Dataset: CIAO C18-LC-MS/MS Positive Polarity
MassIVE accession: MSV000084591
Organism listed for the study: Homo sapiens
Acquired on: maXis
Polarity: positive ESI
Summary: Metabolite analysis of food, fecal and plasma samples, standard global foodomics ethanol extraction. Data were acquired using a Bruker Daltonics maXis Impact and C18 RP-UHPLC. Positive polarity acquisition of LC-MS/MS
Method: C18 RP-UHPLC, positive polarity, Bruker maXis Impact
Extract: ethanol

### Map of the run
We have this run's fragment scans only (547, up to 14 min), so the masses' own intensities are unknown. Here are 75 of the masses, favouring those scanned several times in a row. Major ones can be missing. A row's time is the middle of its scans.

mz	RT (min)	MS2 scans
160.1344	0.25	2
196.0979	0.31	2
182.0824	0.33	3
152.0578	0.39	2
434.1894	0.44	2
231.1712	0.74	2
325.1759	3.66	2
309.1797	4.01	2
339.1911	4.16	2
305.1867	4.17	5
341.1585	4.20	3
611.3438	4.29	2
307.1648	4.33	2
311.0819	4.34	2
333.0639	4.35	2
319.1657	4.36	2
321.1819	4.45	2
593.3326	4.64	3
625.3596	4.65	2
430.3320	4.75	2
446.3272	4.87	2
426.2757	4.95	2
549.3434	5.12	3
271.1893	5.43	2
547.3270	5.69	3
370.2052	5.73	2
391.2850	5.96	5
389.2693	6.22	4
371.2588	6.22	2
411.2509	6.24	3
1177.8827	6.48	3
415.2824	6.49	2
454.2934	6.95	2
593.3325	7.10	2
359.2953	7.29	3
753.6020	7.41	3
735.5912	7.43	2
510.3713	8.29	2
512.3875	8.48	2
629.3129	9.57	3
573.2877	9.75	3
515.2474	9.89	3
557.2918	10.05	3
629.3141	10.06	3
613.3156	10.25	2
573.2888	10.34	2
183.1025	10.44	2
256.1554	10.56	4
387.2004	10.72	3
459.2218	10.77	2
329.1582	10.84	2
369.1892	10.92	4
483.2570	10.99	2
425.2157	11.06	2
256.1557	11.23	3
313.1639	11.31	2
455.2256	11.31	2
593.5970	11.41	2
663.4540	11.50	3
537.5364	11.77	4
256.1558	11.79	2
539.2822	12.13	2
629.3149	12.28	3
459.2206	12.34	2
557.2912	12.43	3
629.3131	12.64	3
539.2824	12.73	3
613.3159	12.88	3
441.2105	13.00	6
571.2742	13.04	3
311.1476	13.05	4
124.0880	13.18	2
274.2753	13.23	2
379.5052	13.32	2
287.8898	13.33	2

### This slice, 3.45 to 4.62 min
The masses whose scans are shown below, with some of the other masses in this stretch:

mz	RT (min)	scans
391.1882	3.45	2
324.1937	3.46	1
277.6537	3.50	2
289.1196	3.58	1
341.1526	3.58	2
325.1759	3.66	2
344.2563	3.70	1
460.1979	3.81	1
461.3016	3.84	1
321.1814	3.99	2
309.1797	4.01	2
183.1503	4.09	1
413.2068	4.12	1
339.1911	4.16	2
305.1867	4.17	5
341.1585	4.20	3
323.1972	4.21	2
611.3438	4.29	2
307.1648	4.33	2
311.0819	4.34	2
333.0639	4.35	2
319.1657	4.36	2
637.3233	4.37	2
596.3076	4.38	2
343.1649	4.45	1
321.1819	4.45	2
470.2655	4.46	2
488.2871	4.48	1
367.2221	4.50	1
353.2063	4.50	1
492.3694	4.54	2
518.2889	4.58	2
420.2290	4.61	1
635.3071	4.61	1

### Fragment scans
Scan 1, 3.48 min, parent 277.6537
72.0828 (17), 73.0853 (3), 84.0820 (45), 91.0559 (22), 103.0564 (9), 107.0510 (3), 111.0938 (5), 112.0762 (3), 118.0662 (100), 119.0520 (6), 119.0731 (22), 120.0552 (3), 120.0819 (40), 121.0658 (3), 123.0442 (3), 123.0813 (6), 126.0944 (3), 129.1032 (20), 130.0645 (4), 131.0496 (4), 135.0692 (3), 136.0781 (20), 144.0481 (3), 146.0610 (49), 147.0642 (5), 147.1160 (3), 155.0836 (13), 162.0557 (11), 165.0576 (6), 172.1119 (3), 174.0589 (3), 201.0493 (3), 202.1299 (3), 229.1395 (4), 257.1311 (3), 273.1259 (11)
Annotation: Unassigned.

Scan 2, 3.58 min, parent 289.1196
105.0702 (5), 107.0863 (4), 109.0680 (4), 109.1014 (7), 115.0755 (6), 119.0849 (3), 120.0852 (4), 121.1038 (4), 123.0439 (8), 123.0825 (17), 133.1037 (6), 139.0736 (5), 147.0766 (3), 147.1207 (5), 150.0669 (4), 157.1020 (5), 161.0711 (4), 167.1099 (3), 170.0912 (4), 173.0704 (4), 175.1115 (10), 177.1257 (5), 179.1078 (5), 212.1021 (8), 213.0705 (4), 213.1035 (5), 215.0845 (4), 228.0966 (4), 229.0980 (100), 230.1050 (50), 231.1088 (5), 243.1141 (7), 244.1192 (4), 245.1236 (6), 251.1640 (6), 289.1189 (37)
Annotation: Ion C15H17N2O4+, likely [M+H]+ of C15H16N2O4; structure open. (p = 0.72).
Annotated peaks: 105.0702 = C8H9+ (C7H8N2O4 lost); 109.1014 = C8H13+ (C7H4N2O4 lost); 115.0755 = C6H11O2+ (C9H6N2O2 lost); 139.0736 = C3H11N2O4+ (C12H6 lost); 157.1020 = C12H13+ (C3H4N2O4 lost); 179.1078 = C11H15O2+ (C4H2N2O2 lost); 213.1035 = C13H13N2O+ (C2H4O3 lost); 215.0845 = C12H11N2O2+ (C3H6O2 lost); 229.0980 = C13H13N2O2+ (C2H4O2 lost); 243.1141 = C14H15N2O2+ (CH2O2 lost); 289.1189 = C15H17N2O4+ precursor

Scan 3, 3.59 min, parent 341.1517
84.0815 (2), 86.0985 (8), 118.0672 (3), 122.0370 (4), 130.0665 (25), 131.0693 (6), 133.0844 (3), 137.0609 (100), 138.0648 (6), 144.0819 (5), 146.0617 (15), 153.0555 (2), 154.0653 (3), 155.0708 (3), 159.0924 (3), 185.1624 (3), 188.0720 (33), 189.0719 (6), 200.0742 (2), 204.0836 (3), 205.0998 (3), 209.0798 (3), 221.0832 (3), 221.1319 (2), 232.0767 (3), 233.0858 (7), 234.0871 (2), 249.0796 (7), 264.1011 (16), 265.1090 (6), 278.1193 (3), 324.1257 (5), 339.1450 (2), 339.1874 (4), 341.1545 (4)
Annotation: Tentatively COc1cc(CNC(Cc2c[nH]c3ccccc23)C(=O)O)ccc1O (C19H20N2O4, [M+H]+). (p = 0.58). Class: Carboxylic acids and derivatives.
Annotated peaks: 130.0665 = C9H8N+; 144.0819 = C10H10N+ (C9H11NO4 lost); 146.0617 = C9H8NO+ (C10H13NO3 lost); 188.0720 = C11H10NO2+ (C8H11NO2 lost); 189.0719 = C15H9+ (C4H12N2O4 lost); 324.1257 = C19H18NO4+ (NH3 lost); 341.1545 = C19H21N2O4+ precursor
Ranked candidates for C19H20N2O4 [M+H]+: COc1cc(CNC(Cc2c[nH]c3ccccc23)C(=O)O)ccc1O: 0.58; COc1ccc(CNC(Cc2c[nH]c3ccccc23)C(=O)O)cc1O (in silico): 0.03; other: 0.39

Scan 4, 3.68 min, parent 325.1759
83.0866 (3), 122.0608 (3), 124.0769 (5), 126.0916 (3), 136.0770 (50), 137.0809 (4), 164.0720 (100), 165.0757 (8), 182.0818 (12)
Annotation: Best ion formula, uncertain: C16H25N2O5+. The call may need more than this one scan. (p = 0.72).
Annotated peaks: 124.0769 = C7H10NO+; 136.0770 = C8H10NO+ (C8H15NO4 lost); 164.0720 = C9H10NO2+ (C7H15NO3 lost); 182.0818 = C9H12NO3+ (C7H13NO2 lost)

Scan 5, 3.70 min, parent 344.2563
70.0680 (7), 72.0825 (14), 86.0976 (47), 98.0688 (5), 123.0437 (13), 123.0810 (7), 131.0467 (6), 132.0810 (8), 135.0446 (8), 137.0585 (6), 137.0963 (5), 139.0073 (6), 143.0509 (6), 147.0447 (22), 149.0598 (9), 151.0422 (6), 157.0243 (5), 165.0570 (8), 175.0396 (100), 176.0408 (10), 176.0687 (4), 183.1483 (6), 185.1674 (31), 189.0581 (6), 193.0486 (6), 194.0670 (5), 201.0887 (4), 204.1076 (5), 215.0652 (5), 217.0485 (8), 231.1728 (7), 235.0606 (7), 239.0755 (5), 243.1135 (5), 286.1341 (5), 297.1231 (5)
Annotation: Ion C17H34N3O4+, likely [M+H]+ of C17H33N3O4; structure open. A better scan would help confirm this. (p = 0.71).
Annotated peaks: 72.0825 = C4H10N+; 86.0976 = C5H12N+; 131.0467 = C4H7N2O3+; 132.0810 = C9H10N+; 135.0446 = C8H7O2+; 137.0963 = C9H13O+; 143.0509 = C10H7O+; 147.0447 = C9H7O2+; 165.0570 = C9H9O3+; 175.0396 = C10H7O3+; 176.0687 = C5H10N3O4+ (C12H24 lost); 185.1674 = C10H21N2O+ (C7H13NO3 lost); 201.0887 = C8H13N2O4+ (C9H21N lost); 231.1728 = C11H23N2O3+ (C6H11NO lost)

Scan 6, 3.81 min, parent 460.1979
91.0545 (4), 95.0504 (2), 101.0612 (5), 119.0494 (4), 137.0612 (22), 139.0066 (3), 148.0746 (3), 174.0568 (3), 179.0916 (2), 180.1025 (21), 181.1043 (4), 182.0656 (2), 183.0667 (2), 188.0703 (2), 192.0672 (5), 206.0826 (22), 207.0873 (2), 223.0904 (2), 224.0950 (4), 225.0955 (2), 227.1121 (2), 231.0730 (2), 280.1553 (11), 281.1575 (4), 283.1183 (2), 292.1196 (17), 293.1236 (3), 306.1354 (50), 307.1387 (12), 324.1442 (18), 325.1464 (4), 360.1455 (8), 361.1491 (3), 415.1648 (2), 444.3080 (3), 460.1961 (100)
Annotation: Low-mass fragments fit 101.0612 C5H9O2+, 91.0545 C7H7+.

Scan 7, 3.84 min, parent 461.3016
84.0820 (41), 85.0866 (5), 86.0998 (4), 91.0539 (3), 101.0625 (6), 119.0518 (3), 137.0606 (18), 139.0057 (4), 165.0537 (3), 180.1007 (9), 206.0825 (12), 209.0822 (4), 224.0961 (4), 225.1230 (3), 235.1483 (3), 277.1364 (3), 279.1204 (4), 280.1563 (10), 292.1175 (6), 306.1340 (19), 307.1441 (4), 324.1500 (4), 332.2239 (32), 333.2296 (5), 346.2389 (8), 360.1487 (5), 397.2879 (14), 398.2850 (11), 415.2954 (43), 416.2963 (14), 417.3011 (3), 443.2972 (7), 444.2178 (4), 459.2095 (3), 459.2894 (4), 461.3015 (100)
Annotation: Best ion formula, uncertain: C26H41N2O5+. (p = 0.80).
Annotated peaks: 84.0820 = C5H10N+; 91.0539 = C7H7+; 206.0825 = C11H12NO3+; 235.1483 = C18H19+; 280.1563 = C15H22NO4+ (C11H19NO lost); 306.1340 = C16H20NO5+ (C10H21N lost); 332.2239 = C20H30NO3+ (C6H11NO2 lost); 346.2389 = C21H32NO3+ (C5H9NO2 lost); 397.2879 = C25H37N2O2+ (CH2O2 + H2O lost); 443.2972 = C26H39N2O4+ (H2O lost); 461.3015 = C26H41N2O5+ precursor

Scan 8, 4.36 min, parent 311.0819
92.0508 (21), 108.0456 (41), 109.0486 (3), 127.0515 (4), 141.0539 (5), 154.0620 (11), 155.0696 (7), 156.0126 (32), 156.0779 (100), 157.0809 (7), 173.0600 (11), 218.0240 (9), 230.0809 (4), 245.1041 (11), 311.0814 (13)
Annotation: [M+H]+ of C12H14N4O4S, probably Sulfadimethoxine, COc1cc(NS(=O)(=O)c2ccc(N)cc2)nc(OC)n1. (p = 0.79).
Annotated peaks: 92.0508 = C6H6N+ (*c1ccc(N)cc1); 108.0456 = C6H6NO+; 154.0620 = C6H8N3O2+ (*Nc1cc(OC)nc(OC)n1); 156.0126 = C6H6NO2S+ (*S(=O)(=O)c1ccc(N)cc1); 156.0779 = C6H10N3O2+ (*Nc1cc(OC)nc(OC)n1); 218.0240 = C6H8N3O4S+ (*S(=O)(=O)Nc1cc(OC)nc(OC)n1); 245.1041 = C12H13N4O2+ (H2O2S lost); 311.0814 = C12H15N4O4S+ precursor
Ranked candidates for C12H14N4O4S [M+H]+: Sulfadimethoxine, COc1cc(NS(=O)(=O)c2ccc(N)cc2)nc(OC)n1: 0.79; sulphamoprine, COc1cc(OC)nc(NS(=O)(=O)c2ccc(N)cc2)n1: 0.09; Sulfadoxine, COc1ncnc(NS(=O)(=O)c2ccc(N)cc2)c1OC: 0.05; other: 0.07

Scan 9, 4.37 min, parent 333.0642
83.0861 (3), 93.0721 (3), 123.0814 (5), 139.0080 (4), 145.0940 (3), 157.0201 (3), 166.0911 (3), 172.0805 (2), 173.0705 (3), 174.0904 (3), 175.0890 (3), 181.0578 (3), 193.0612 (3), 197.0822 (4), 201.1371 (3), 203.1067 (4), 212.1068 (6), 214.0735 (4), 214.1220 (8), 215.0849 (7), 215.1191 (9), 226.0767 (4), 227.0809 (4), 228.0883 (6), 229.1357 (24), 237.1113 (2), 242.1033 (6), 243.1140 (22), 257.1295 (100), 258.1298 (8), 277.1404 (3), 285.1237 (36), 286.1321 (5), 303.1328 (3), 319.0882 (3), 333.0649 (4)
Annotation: Comes out with scan 8, and the two masses fit one molecule, C12H14N4O4S, as [M+H]+ there and [M+Na]+ here. The ion is then C12H14N4NaO4S+.

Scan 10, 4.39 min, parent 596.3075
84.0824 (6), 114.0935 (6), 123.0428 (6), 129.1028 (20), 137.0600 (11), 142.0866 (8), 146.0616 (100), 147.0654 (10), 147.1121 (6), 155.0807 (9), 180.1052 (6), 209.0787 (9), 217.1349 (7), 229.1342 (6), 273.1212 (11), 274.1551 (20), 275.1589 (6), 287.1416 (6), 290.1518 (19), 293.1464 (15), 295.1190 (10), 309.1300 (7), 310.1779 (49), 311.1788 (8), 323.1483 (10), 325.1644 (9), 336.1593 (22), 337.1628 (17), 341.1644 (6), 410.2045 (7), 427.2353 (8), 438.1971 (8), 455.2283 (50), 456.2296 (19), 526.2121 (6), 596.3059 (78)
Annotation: Low-mass fragments fit 114.0935 C6H12NO+, 84.0824 C5H10N+.

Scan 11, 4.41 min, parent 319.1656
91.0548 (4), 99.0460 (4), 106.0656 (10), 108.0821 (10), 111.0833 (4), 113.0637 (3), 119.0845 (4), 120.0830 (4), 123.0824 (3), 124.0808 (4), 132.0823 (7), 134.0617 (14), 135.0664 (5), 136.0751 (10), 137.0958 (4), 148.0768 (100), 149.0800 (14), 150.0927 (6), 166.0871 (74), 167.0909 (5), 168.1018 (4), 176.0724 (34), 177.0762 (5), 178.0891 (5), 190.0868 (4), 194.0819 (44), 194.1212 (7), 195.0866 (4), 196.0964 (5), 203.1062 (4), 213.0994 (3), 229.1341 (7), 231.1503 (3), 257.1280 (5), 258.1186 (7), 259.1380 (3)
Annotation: Ion C17H23N2O4+, likely [M+H]+ of C17H22N2O4; structure open. (p = 0.85).
Annotated peaks: 106.0656 = C7H8N+; 108.0821 = C7H10N+; 132.0823 = C9H10N+ (C8H13NO4 lost); 134.0617 = C8H8NO+ (C9H15NO3 lost); 148.0768 = C9H10NO+ (C8H13NO3 lost); 150.0927 = C9H12NO+ (C8H11NO3 lost); 166.0871 = C9H12NO2+ (C8H11NO2 lost); 176.0724 = C10H10NO2+ (C7H13NO2 lost); 194.0819 = C10H12NO3+ (C7H11NO lost); 229.1341 = C14H17N2O+ (C3H6O3 lost)

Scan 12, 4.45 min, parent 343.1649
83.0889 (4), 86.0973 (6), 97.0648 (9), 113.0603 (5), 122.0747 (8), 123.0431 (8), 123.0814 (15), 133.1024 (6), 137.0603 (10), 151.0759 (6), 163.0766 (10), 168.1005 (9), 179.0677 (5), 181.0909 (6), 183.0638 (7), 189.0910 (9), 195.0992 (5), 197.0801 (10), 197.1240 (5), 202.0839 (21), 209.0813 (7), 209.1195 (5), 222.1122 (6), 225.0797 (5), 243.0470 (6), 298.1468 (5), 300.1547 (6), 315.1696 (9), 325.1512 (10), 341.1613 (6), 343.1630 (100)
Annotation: Best ion formula, uncertain: C17H24N2NaO4+. Another ion of the same compound would help confirm this. (p = 0.63).
Annotated peaks: 86.0973 = C5H12N+; 97.0648 = C6H9O+; 113.0603 = C6H9O2+; 122.0747 = C8H10O+•; 133.1024 = C10H13+; 151.0759 = C9H11O2+ (C8H13N2NaO2 lost); 163.0766 = C10H11O2+ (C7H13N2NaO2 lost); 168.1005 = C7H15NNaO2+ (C10H9NO2 lost); 181.0909 = C13H11N+•; 183.0638 = C7H12NaO4+ (C10H12N2 lost); 189.0910 = C10H14NaO2+ (C7H10N2O2 lost); 209.1195 = C12H17O3+ (C5H7N2NaO lost); 222.1122 = C10H17NNaO3+ (C7H7NO lost); 225.0797 = C14H11NO2+•; 315.1696 = C16H24N2NaO3+ (CO lost)

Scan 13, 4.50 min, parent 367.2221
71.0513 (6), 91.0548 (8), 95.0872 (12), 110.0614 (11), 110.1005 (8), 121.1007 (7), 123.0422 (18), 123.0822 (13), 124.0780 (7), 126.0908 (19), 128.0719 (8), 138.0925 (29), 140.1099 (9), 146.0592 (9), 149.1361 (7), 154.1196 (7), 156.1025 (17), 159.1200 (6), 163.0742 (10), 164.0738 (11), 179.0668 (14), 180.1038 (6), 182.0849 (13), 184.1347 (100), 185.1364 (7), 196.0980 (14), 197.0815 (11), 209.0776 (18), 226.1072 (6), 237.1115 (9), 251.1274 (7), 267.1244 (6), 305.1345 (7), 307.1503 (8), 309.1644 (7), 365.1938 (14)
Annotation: Ion C19H31N2O5+, likely [M+H]+ of C19H30N2O5; structure open. A better scan would help confirm this. (p = 0.85).
Annotated peaks: 91.0548 = C7H7+; 95.0872 = C7H11+; 110.0614 = C6H8NO+; 128.0719 = C6H10NO2+; 138.0925 = C8H12NO+; 156.1025 = C8H14NO2+; 179.0668 = C5H11N2O5+ (C14H20 lost); 180.1038 = C10H14NO2+ (C9H17NO3 lost); 182.0849 = C12H10N2+•; 184.1347 = C10H18NO2+ (C9H13NO3 lost); 196.0980 = C10H14NO3+ (C9H17NO2 lost); 267.1244 = C14H19O5+ (C5H12N2 lost)

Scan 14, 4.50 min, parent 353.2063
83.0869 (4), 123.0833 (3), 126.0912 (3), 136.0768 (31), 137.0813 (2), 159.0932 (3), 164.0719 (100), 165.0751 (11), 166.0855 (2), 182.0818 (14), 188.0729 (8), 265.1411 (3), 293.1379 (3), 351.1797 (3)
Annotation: Best ion formula, uncertain: C18H29N2O5+. (p = 0.71).
Annotated peaks: 83.0869 = C6H11+; 136.0768 = C8H10NO+; 164.0719 = C9H10NO2+ (C9H19NO3 lost); 182.0818 = C9H12NO3+ (C9H17NO2 lost); 188.0729 = C11H10NO2+

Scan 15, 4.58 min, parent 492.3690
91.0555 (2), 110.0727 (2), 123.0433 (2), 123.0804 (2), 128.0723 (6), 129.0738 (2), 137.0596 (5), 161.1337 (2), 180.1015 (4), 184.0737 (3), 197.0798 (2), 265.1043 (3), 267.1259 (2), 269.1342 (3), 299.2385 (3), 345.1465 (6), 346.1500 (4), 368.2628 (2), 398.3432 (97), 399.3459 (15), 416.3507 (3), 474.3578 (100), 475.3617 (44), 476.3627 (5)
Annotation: Best ion formula, uncertain: C29H50NO5+. A better scan would help confirm this.

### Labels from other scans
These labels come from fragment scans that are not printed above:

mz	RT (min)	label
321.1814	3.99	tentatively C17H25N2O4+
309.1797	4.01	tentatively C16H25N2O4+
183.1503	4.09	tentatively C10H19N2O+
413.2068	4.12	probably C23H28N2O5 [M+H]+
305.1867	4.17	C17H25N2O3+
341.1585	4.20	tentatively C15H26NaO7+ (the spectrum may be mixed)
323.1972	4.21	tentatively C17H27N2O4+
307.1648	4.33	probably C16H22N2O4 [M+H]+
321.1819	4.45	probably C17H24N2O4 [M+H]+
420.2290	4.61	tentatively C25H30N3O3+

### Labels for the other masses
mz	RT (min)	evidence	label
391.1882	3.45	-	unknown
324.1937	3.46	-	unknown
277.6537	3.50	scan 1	unknown
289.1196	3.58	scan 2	probably C15H16N2O4 [M+H]+
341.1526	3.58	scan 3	tentatively COc1cc(CNC(Cc2c[nH]c3ccccc23)C(=O)O)ccc1O, C19H20N2O4 [M+H]+
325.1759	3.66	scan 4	tentatively C16H25N2O5+
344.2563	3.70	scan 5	probably C17H33N3O4 [M+H]+
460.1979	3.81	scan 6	unknown
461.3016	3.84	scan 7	tentatively C26H41N2O5+
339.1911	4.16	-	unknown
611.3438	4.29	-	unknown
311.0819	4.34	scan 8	likely Sulfadimethoxine, C12H14N4O4S [M+H]+, often an added standard
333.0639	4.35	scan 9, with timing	probably [M+Na]+ of the molecule that gives 311.0819 (likely Sulfadimethoxine), often an added standard
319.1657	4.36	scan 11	probably C17H22N2O4 [M+H]+
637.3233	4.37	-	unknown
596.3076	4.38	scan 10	unknown
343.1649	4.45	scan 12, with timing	probably [M+Na]+ of the molecule that gives 321.1819 (C17H24N2O4)
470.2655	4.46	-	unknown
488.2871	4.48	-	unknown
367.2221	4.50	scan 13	probably C19H30N2O5 [M+H]+
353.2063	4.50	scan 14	tentatively C18H29N2O5+
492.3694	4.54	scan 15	tentatively C29H50NO5+
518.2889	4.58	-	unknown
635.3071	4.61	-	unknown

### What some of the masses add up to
- At 4.34 min, 2 masses probably come from one molecule, likely Sulfadimethoxine (C12H14N4O4S), often an added standard: 311.0819 [M+H]+ and 333.0639 [M+Na]+.
- At 4.45 min, 2 masses probably come from one molecule, C17H24N2O4: 321.1819 [M+H]+ and 343.1649 [M+Na]+.